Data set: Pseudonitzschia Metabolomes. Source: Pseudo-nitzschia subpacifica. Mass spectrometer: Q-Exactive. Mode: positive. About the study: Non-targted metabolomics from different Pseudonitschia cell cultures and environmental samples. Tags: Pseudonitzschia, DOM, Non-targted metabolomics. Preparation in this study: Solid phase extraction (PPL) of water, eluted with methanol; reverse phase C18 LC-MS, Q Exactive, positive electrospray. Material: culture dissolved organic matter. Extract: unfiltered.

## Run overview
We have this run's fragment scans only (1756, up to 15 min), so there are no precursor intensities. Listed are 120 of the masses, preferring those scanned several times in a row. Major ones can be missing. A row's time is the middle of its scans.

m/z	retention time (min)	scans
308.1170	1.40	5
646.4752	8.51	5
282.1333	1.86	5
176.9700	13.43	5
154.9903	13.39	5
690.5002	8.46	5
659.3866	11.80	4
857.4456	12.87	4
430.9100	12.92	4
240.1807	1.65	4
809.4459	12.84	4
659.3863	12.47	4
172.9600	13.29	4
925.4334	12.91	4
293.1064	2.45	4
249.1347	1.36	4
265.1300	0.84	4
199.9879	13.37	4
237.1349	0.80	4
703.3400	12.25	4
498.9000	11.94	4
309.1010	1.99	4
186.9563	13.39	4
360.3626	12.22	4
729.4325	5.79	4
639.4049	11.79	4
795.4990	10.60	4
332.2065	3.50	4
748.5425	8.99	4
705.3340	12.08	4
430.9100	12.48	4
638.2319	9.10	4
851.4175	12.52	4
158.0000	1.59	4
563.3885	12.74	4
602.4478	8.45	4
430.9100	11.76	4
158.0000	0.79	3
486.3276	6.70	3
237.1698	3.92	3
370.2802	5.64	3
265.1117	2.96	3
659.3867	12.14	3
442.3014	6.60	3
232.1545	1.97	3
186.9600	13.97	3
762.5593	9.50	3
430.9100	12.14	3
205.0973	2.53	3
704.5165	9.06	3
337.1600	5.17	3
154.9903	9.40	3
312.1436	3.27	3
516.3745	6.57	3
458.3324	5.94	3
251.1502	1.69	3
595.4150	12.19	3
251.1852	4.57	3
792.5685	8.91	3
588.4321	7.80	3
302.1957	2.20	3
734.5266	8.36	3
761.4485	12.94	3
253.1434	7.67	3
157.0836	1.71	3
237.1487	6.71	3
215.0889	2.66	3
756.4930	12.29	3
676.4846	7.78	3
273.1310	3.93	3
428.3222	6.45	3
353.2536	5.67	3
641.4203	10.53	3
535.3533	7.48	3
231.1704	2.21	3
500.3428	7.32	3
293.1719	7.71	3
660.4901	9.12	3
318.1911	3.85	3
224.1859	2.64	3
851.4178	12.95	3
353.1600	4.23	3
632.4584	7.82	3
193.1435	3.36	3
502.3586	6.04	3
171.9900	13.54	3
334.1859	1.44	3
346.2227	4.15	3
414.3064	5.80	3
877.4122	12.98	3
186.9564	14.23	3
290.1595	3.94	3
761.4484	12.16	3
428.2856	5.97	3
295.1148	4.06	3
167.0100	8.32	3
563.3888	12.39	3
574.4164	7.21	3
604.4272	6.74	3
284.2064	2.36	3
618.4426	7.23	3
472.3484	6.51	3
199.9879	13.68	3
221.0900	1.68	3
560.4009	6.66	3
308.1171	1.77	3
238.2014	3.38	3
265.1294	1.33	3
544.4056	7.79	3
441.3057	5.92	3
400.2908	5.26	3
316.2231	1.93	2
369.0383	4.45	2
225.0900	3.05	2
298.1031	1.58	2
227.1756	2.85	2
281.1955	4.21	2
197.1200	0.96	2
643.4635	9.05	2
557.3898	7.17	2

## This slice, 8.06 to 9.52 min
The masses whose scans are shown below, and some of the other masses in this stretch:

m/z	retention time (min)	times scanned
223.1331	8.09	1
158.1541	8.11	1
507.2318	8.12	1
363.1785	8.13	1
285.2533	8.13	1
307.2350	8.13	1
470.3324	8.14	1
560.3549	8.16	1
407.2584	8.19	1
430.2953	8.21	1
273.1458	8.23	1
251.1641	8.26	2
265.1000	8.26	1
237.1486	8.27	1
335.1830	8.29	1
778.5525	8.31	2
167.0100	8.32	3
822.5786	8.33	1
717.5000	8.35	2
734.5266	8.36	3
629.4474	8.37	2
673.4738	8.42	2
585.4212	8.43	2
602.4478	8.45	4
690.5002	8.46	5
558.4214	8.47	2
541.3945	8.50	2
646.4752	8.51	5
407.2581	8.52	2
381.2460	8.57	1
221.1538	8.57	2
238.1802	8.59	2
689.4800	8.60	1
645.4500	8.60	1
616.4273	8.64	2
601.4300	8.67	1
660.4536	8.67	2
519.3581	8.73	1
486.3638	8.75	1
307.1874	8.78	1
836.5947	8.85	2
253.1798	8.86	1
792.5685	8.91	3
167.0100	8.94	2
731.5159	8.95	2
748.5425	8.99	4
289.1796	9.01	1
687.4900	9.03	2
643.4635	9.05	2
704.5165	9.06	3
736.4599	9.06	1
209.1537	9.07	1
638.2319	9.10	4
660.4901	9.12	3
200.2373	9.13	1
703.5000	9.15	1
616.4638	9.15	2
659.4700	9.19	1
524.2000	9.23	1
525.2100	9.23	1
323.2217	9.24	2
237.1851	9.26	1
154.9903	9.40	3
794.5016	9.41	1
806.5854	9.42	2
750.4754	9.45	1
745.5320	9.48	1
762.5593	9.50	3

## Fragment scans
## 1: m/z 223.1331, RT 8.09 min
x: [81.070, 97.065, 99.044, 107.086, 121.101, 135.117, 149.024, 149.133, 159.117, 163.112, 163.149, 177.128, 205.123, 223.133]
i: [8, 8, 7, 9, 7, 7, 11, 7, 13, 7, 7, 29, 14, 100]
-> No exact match. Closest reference: Terrecyclic Acid, C=C1C(=O)CC2C3CCC(C(=O)O)C12CC3(C)C ([M+H]+ 249.1485), shifted by -26.0157 (-C2H2). That gives C13H18O3 ([M+H]+). Treat the relationship as a lead only.
Fragment ions:
- 81.070: C6H9+
- 97.065: C6H9O+
- 107.086: C8H11+
- 121.101: C9H13+
- 135.117: C10H15+
- 149.133: C11H17+
- 159.117: C12H15+
- 163.112: C11H15O+
- 177.128: C12H17O+
- 205.123: C13H17O2+
- 223.133: precursor

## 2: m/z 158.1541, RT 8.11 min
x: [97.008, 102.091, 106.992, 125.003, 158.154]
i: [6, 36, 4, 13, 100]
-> Likely formula C9H19NO ([M+H]+, ion C9H20NO+). Confidence 0.83.
Fragment ions:
- 102.091: C5H12NO+
- 158.154: precursor

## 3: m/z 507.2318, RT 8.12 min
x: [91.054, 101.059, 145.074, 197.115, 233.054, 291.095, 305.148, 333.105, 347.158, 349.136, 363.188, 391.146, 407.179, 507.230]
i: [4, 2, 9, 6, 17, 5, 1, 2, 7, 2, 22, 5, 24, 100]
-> By mass alone: 101.059 C5H9O2+, 91.054 C7H7+. Commonly read as 91.054 (benzyl or tropylium), though other structures fit.

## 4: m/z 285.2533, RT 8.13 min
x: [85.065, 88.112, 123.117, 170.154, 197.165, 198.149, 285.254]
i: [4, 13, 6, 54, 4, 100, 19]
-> [M+H]+ of C16H32N2O2; best candidate, uncertain: N,N'-dipentylhexanediamide, CCCCCNC(=O)CCCCC(=O)NCCCCC. Confidence 0.59.
Fragment ions:
- 85.065: C5H9O+
- 88.112: C5H14N+
- 123.117: C9H15+
- 170.154: C10H20NO+
- 197.165: C11H21N2O+
- 198.149: C11H20NO2+
- 285.254: precursor
Possible structures for C16H32N2O2 [M+H]+ (probability):
- N,N'-dipentylhexanediamide, CCCCCNC(=O)CCCCC(=O)NCCCCC (59%)
- N,N'-bis(3-methylbutyl)hexanediamide, CC(C)CCNC(=O)CCCCC(=O)NCCC(C)C (6%)
- none of these (35%)

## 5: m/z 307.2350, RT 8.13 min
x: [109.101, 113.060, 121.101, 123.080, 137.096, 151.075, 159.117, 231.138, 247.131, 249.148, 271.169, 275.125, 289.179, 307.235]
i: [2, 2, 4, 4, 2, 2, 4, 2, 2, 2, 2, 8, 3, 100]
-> Elutes with scan 4, and together they fit one molecule, C16H32N2O2, as [M+H]+ there and [M+Na]+ here. That would make the ion C16H32N2NaO2+.

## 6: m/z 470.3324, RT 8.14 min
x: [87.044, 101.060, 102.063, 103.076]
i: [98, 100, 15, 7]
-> Likely formula C22H44O9 ([M+NH4]+, ion C22H48NO9+). Confidence 0.92.
Fragment ions:
- 87.044: C4H7O2+
- 101.060: C5H9O2+
- 103.076: C5H11O2+

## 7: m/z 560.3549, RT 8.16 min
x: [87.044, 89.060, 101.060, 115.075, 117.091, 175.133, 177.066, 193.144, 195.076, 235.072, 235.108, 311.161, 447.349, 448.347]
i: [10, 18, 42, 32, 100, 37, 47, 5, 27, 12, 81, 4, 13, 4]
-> By mass alone: 117.091 C6H13O2+, 115.075 C6H11O2+, 101.060 C5H9O2+, 89.060 C4H9O2+, 87.044 C4H7O2+. Commonly read as 89.060 (polyethylene glycol unit), though other structures fit.

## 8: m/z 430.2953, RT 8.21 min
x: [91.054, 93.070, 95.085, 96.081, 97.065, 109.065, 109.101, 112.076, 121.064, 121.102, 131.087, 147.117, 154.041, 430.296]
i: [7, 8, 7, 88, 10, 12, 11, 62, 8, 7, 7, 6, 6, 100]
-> Ion formula C26H40NO4+; adduct and structure open. Confidence 1.00.
Fragment ions:
- 91.054: C7H7+
- 93.070: C7H9+
- 95.085: C7H11+
- 96.081: C6H10N+
- 97.065: C6H9O+
- 109.065: C7H9O+
- 109.101: C8H13+
- 112.076: C6H10NO+
- 121.064: C8H9O+
- 121.102: C9H13+
- 147.117: C11H15+
- 430.296: precursor

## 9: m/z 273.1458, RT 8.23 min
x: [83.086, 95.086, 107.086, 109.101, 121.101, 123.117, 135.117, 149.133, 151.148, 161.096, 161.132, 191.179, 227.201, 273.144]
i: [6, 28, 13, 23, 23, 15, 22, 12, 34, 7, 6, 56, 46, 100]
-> By mass alone: 161.132 C12H17+, 151.148 C11H19+, 149.133 C11H17+, 135.117 C10H15+, 123.117 C9H15+, 121.101 C9H13+, 109.101 C8H13+, 107.086 C8H11+, 95.086 C7H11+, 83.086 C6H11+.

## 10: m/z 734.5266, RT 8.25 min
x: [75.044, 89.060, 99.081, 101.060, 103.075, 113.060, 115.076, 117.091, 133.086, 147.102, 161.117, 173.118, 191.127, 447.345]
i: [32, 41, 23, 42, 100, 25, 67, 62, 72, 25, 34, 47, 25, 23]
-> Ion formula probably C35H76NO14+. Confidence 0.65.
Fragment ions:
- 75.044: C3H7O2+
- 89.060: C4H9O2+
- 99.081: C6H11O+
- 101.060: C5H9O2+
- 103.075: C5H11O2+
- 113.060: C6H9O2+
- 115.076: C6H11O2+
- 117.091: C6H13O2+
- 133.086: C6H13O3+
- 147.102: C7H15O3+
- 161.117: C8H17O3+
- 173.118: C9H17O3+
- 191.127: C9H19O4+

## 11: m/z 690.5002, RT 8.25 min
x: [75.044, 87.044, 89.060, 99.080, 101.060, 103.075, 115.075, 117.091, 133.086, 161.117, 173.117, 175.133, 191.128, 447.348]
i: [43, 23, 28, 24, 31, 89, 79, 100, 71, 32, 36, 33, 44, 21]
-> Likely formula C33H68O13 ([M+NH4]+, ion C33H72NO13+). Confidence 0.82.
Fragment ions:
- 75.044: C3H7O2+
- 87.044: C4H7O2+
- 89.060: C4H9O2+
- 99.080: C6H11O+
- 101.060: C5H9O2+
- 103.075: C5H11O2+
- 115.075: C6H11O2+
- 117.091: C6H13O2+
- 133.086: C6H13O3+
- 161.117: C8H17O3+
- 173.117: C9H17O3+
- 175.133: C9H19O3+
- 191.128: C9H19O4+

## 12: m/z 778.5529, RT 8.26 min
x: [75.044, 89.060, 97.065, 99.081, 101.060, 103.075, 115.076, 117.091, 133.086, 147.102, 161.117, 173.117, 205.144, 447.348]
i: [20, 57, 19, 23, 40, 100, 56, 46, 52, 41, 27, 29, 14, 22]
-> By mass alone: 173.117 C9H17O3+, 147.102 C7H15O3+, 133.086 C6H13O3+, 117.091 C6H13O2+, 115.076 C6H11O2+, 103.075 C5H11O2+, 101.060 C5H9O2+, 99.081 C6H11O+, 97.065 C6H9O+, 89.060 C4H9O2+, 75.044 C3H7O2+. Commonly read as 133.086 (polyethylene glycol unit), 89.060 (polyethylene glycol unit), though other structures fit.

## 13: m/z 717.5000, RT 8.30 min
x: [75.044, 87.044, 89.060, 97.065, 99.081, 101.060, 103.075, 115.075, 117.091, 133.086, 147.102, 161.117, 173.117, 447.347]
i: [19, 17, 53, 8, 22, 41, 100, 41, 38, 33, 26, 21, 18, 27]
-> By mass alone: 173.117 C9H17O3+, 161.117 C8H17O3+, 147.102 C7H15O3+, 133.086 C6H13O3+, 117.091 C6H13O2+, 115.075 C6H11O2+, 103.075 C5H11O2+, 101.060 C5H9O2+, 99.081 C6H11O+, 97.065 C6H9O+, 89.060 C4H9O2+, 87.044 C4H7O2+, 75.044 C3H7O2+. Commonly read as 133.086 (polyethylene glycol unit), 89.060 (polyethylene glycol unit), though other structures fit.

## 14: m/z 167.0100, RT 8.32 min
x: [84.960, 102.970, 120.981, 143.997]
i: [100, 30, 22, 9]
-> Probably not a sample metabolite as such: calcium adduct ion, CaC3H8N2O2Na+. Confidence 0.86.

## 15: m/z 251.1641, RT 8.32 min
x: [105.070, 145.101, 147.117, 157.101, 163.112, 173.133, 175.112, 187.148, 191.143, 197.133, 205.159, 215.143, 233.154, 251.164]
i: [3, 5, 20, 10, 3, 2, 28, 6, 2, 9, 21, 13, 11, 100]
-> Likely formula C15H22O3 ([M+H]+, ion C15H23O3+). Confidence 0.93.
Fragment ions:
- 105.070: C8H9+
- 145.101: C11H13+
- 147.117: C11H15+
- 157.101: C12H13+
- 163.112: C11H15O+
- 173.133: C13H17+
- 175.112: C12H15O+
- 187.148: C14H19+
- 191.143: C13H19O+
- 197.133: C15H17+
- 205.159: C14H21O+
- 215.143: C15H19O+
- 233.154: C15H21O2+
- 251.164: precursor

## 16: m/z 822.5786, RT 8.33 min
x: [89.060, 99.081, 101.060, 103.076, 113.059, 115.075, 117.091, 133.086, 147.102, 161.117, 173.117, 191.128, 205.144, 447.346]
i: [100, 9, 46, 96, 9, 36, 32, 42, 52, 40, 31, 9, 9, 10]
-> By mass alone: 173.117 C9H17O3+, 161.117 C8H17O3+, 147.102 C7H15O3+, 133.086 C6H13O3+, 117.091 C6H13O2+, 115.075 C6H11O2+, 113.059 C6H9O2+, 103.076 C5H11O2+, 101.060 C5H9O2+, 99.081 C6H11O+, 89.060 C4H9O2+. Commonly read as 133.086 (polyethylene glycol unit), 89.060 (polyethylene glycol unit), though other structures fit.

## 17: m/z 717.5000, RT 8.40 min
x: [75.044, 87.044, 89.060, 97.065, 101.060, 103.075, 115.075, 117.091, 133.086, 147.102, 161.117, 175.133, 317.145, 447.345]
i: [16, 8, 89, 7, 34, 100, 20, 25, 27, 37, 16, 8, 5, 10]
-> Ion formula probably C35H73O14+. Another ion of the same compound would help confirm this. Confidence 0.58.
Fragment ions:
- 75.044: C3H7O2+
- 87.044: C4H7O2+
- 89.060: C4H9O2+
- 97.065: C6H9O+
- 101.060: C5H9O2+
- 103.075: C5H11O2+
- 115.075: C6H11O2+
- 117.091: C6H13O2+
- 133.086: C6H13O3+
- 147.102: C7H15O3+
- 161.117: C8H17O3+
- 175.133: C9H19O3+
- 317.145: C11H25O10+

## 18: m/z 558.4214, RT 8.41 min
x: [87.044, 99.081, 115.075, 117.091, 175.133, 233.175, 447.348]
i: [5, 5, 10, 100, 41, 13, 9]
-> [M+NH4]+ of C27H56O10; best candidate, uncertain: PPG (9), CC(O)COC(C)COC(C)COC(C)COC(C)COC(C)COC(C)COC(C)COC(C)CO. Confidence 0.67. Likely class: Organooxygen compounds.
Fragment ions:
- 87.044: C4H7O2+
- 99.081: C6H11O+
- 115.075: C6H11O2+
- 117.091: C6H13O2+
- 175.133: C9H19O3+
- 233.175: C12H25O4+
Possible structures for C27H56O10 [M+NH4]+ (probability):
- PPG (9), CC(O)COC(C)COC(C)COC(C)COC(C)COC(C)COC(C)COC(C)COC(C)CO (67%)
- none of these (33%)

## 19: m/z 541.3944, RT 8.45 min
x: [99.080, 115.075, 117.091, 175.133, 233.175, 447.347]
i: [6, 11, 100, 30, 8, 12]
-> Comes out with scan 18, and the two masses fit one molecule, C27H56O10, as [M+NH4]+ there and [M+H]+ here. [M+H]+ of C27H56O10; best candidate, uncertain: PPG (9), CC(O)COC(C)COC(C)COC(C)COC(C)COC(C)COC(C)COC(C)COC(C)CO. Confidence 0.67.
Fragment ions:
- 99.080: C6H11O+
- 115.075: C6H11O2+
- 117.091: C6H13O2+
- 175.133: C9H19O3+
- 233.175: C12H25O4+
Possible structures for C27H56O10 [M+H]+ (probability):
- PPG (9), CC(O)COC(C)COC(C)COC(C)COC(C)COC(C)COC(C)COC(C)COC(C)CO (67%)
- none of these (33%)

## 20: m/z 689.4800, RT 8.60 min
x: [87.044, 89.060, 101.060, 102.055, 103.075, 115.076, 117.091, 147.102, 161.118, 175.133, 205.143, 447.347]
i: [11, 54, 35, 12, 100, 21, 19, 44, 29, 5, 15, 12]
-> By mass alone: 161.118 C8H17O3+, 147.102 C7H15O3+, 117.091 C6H13O2+, 115.076 C6H11O2+, 103.075 C5H11O2+, 102.055 C4H8NO2+, 101.060 C5H9O2+, 89.060 C4H9O2+, 87.044 C4H7O2+. Commonly read as 89.060 (polyethylene glycol unit), though other structures fit.

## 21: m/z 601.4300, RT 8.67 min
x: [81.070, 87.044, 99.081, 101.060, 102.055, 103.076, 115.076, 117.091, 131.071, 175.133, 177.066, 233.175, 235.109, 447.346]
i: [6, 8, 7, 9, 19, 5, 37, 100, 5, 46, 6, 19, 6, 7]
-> By mass alone: 131.071 C6H11O3+, 117.091 C6H13O2+, 115.076 C6H11O2+, 102.055 C4H8NO2+, 101.060 C5H9O2+, 99.081 C6H11O+, 87.044 C4H7O2+, 81.070 C6H9+.

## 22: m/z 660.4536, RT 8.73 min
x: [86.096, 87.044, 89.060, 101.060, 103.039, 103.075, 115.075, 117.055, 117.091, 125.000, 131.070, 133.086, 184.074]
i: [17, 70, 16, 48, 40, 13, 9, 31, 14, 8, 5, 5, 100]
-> By mass alone: 117.091 C6H13O2+, 117.055 C5H9O3+, 115.075 C6H11O2+, 103.075 C5H11O2+, 103.039 C4H7O3+, 101.060 C5H9O2+, 89.060 C4H9O2+, 87.044 C4H7O2+, 86.096 C5H12N+. Commonly read as 89.060 (polyethylene glycol unit), though other structures fit.

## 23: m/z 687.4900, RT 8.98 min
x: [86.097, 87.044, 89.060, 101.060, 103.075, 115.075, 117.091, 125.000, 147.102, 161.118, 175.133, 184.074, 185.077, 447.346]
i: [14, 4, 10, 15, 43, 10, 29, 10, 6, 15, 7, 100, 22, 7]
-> By mass alone: 161.118 C8H17O3+, 147.102 C7H15O3+, 117.091 C6H13O2+, 115.075 C6H11O2+, 103.075 C5H11O2+, 101.060 C5H9O2+, 89.060 C4H9O2+, 86.097 C5H12N+.

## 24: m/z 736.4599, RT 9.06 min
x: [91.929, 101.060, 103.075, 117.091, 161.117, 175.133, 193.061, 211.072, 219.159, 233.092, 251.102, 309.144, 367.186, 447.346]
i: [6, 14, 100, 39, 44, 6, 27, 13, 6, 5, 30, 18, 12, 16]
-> By mass alone: 161.117 C8H17O3+, 117.091 C6H13O2+, 103.075 C5H11O2+, 101.060 C5H9O2+.

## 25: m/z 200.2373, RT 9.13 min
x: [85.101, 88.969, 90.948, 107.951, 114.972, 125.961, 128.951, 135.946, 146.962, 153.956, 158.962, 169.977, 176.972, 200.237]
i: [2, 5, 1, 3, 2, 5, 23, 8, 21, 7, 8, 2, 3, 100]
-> Ion formula probably C13H30N+. This spectrum alone may not be enough to confirm it.

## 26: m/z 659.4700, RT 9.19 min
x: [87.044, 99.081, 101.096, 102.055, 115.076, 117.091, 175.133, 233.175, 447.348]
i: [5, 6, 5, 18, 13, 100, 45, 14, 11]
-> By mass alone: 117.091 C6H13O2+, 115.076 C6H11O2+, 102.055 C4H8NO2+, 99.081 C6H11O+.

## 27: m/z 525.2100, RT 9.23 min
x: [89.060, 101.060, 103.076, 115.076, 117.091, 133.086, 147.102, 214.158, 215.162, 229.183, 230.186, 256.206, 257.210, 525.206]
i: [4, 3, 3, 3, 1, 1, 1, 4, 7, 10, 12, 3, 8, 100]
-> By mass alone: 147.102 C7H15O3+, 133.086 C6H13O3+, 117.091 C6H13O2+, 115.076 C6H11O2+, 103.076 C5H11O2+, 101.060 C5H9O2+, 89.060 C4H9O2+. Commonly read as 89.060 (polyethylene glycol unit), though other structures fit.

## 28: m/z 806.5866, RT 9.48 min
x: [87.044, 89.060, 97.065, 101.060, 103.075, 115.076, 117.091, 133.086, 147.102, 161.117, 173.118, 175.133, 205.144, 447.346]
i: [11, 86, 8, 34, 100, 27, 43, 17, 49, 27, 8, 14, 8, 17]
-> Ion formula probably C39H84NO15+. Confidence 0.65.
Fragment ions:
- 87.044: C4H7O2+
- 89.060: C4H9O2+
- 97.065: C6H9O+
- 101.060: C5H9O2+
- 103.075: C5H11O2+
- 115.076: C6H11O2+
- 117.091: C6H13O2+
- 133.086: C6H13O3+
- 147.102: C7H15O3+
- 161.117: C8H17O3+
- 173.118: C9H17O3+
- 175.133: C9H19O3+
- 205.144: C10H21O4+

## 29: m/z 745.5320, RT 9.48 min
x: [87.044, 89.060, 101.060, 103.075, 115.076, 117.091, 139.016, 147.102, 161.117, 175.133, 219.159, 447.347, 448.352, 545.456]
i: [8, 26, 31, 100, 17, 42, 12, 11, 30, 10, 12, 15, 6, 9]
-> Candidate ion formulas, none certain: C38H73N4O10+, score 0.15. By mass alone: 161.117 C8H17O3+, 147.102 C7H15O3+, 117.091 C6H13O2+, 115.076 C6H11O2+, 103.075 C5H11O2+, 101.060 C5H9O2+, 89.060 C4H9O2+, 87.044 C4H7O2+. Commonly read as 89.060 (polyethylene glycol unit), though other structures fit.

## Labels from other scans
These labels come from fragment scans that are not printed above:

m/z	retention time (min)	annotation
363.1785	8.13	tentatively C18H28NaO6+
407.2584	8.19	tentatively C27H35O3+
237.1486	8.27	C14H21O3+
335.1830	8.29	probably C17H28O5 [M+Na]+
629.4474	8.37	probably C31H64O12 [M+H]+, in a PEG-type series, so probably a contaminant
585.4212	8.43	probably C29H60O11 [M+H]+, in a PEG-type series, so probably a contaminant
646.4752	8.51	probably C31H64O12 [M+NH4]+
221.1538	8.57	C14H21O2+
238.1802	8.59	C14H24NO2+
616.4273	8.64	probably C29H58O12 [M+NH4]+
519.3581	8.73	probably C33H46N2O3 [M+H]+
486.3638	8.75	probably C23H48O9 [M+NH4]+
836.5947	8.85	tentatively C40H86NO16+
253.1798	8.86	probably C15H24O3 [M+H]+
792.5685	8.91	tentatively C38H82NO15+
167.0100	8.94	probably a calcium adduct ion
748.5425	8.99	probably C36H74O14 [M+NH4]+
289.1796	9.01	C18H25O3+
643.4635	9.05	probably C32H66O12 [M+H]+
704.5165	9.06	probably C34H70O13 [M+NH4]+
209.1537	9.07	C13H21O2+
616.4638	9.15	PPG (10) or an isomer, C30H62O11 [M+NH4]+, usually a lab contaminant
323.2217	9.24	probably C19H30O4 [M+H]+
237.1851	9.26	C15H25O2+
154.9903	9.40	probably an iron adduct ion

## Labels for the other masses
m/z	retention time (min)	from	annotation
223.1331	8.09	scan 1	probably C13H18O3 [M+H]+
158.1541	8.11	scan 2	probably C9H19NO [M+H]+
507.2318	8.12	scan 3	unassigned
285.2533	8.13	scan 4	tentatively N,N'-dipentylhexanediamide, C16H32N2O2 [M+H]+, usually a lab contaminant
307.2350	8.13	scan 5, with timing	probably [M+Na]+ of the molecule that gives 285.2533 (tentatively N,N'-dipentylhexanediamide), usually a lab contaminant
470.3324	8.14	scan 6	probably C22H44O9 [M+NH4]+, in a PEG-type series, so probably a contaminant
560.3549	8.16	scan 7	unassigned
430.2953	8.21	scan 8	C26H40NO4+
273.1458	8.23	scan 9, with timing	probably [M+Na]+ of the molecule that gives 251.1641 (C15H22O3)
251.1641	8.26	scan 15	probably C15H22O3 [M+H]+
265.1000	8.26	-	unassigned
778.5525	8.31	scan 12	unassigned
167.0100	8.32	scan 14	probably a calcium adduct ion
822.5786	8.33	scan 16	unassigned
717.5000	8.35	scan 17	tentatively C35H73O14+, in a PEG-type series, so probably a contaminant
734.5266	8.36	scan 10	tentatively C35H76NO14+
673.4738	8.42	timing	probably [M+H]+ of the molecule that gives 690.5002 (C33H68O13)
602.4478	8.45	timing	probably [M+NH4]+ of the molecule that gives 585.4212 (C29H60O11), in a PEG-type series, so probably a contaminant
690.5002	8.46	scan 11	probably C33H68O13 [M+NH4]+
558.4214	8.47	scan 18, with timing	probably [M+NH4]+ of the molecule that gives 541.3945 (tentatively PPG (9)), usually a lab contaminant
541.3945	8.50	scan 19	tentatively PPG (9), C27H56O10 [M+H]+, usually a lab contaminant
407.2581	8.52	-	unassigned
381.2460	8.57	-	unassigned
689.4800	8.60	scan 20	unassigned
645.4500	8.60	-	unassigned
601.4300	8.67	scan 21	unassigned
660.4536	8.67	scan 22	unassigned
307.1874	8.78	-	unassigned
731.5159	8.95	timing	probably [M+H]+ of the molecule that gives 748.5425 (C36H74O14)
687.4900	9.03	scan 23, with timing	probably [M+H]+ of the molecule that gives 704.5165 (C34H70O13)
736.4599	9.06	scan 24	unassigned
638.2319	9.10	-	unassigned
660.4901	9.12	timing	probably [M+NH4]+ of the molecule that gives 643.4635 (C32H66O12)
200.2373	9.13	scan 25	tentatively C13H30N+
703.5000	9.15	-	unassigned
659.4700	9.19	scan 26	unassigned
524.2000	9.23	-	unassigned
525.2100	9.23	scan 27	unassigned
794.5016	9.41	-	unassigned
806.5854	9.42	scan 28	tentatively C39H84NO15+
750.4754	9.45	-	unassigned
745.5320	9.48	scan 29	unassigned
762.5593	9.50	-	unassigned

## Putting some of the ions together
- At 8.13 min, 2 masses probably come from one molecule, tentatively N,N'-dipentylhexanediamide (C16H32N2O2), usually a lab contaminant: 285.2533 [M+H]+ and 307.2350 [M+Na]+.
- At 8.26 min, 2 masses probably come from one molecule, C15H22O3: 251.1641 [M+H]+ and 273.1458 [M+Na]+.
- At 8.43 min, 2 masses probably come from one molecule, C29H60O11, in a PEG-type series, so probably a contaminant: 585.4212 [M+H]+ and 602.4478 [M+NH4]+.
- At 8.46 min, 2 masses probably come from one molecule, C33H68O13: 690.5002 [M+NH4]+ and 673.4738 [M+H]+.
- At 8.50 min, 2 masses probably come from one molecule, tentatively PPG (9) (C27H56O10), usually a lab contaminant: 541.3945 [M+H]+ and 558.4214 [M+NH4]+.
- At 8.99 min, 2 masses probably come from one molecule, C36H74O14: 748.5425 [M+NH4]+ and 731.5159 [M+H]+.
- At 9.05 min, 2 masses probably come from one molecule, C32H66O12: 643.4635 [M+H]+ and 660.4901 [M+NH4]+.
- At 9.06 min, 2 masses probably come from one molecule, C34H70O13: 704.5165 [M+NH4]+ and 687.4900 [M+H]+.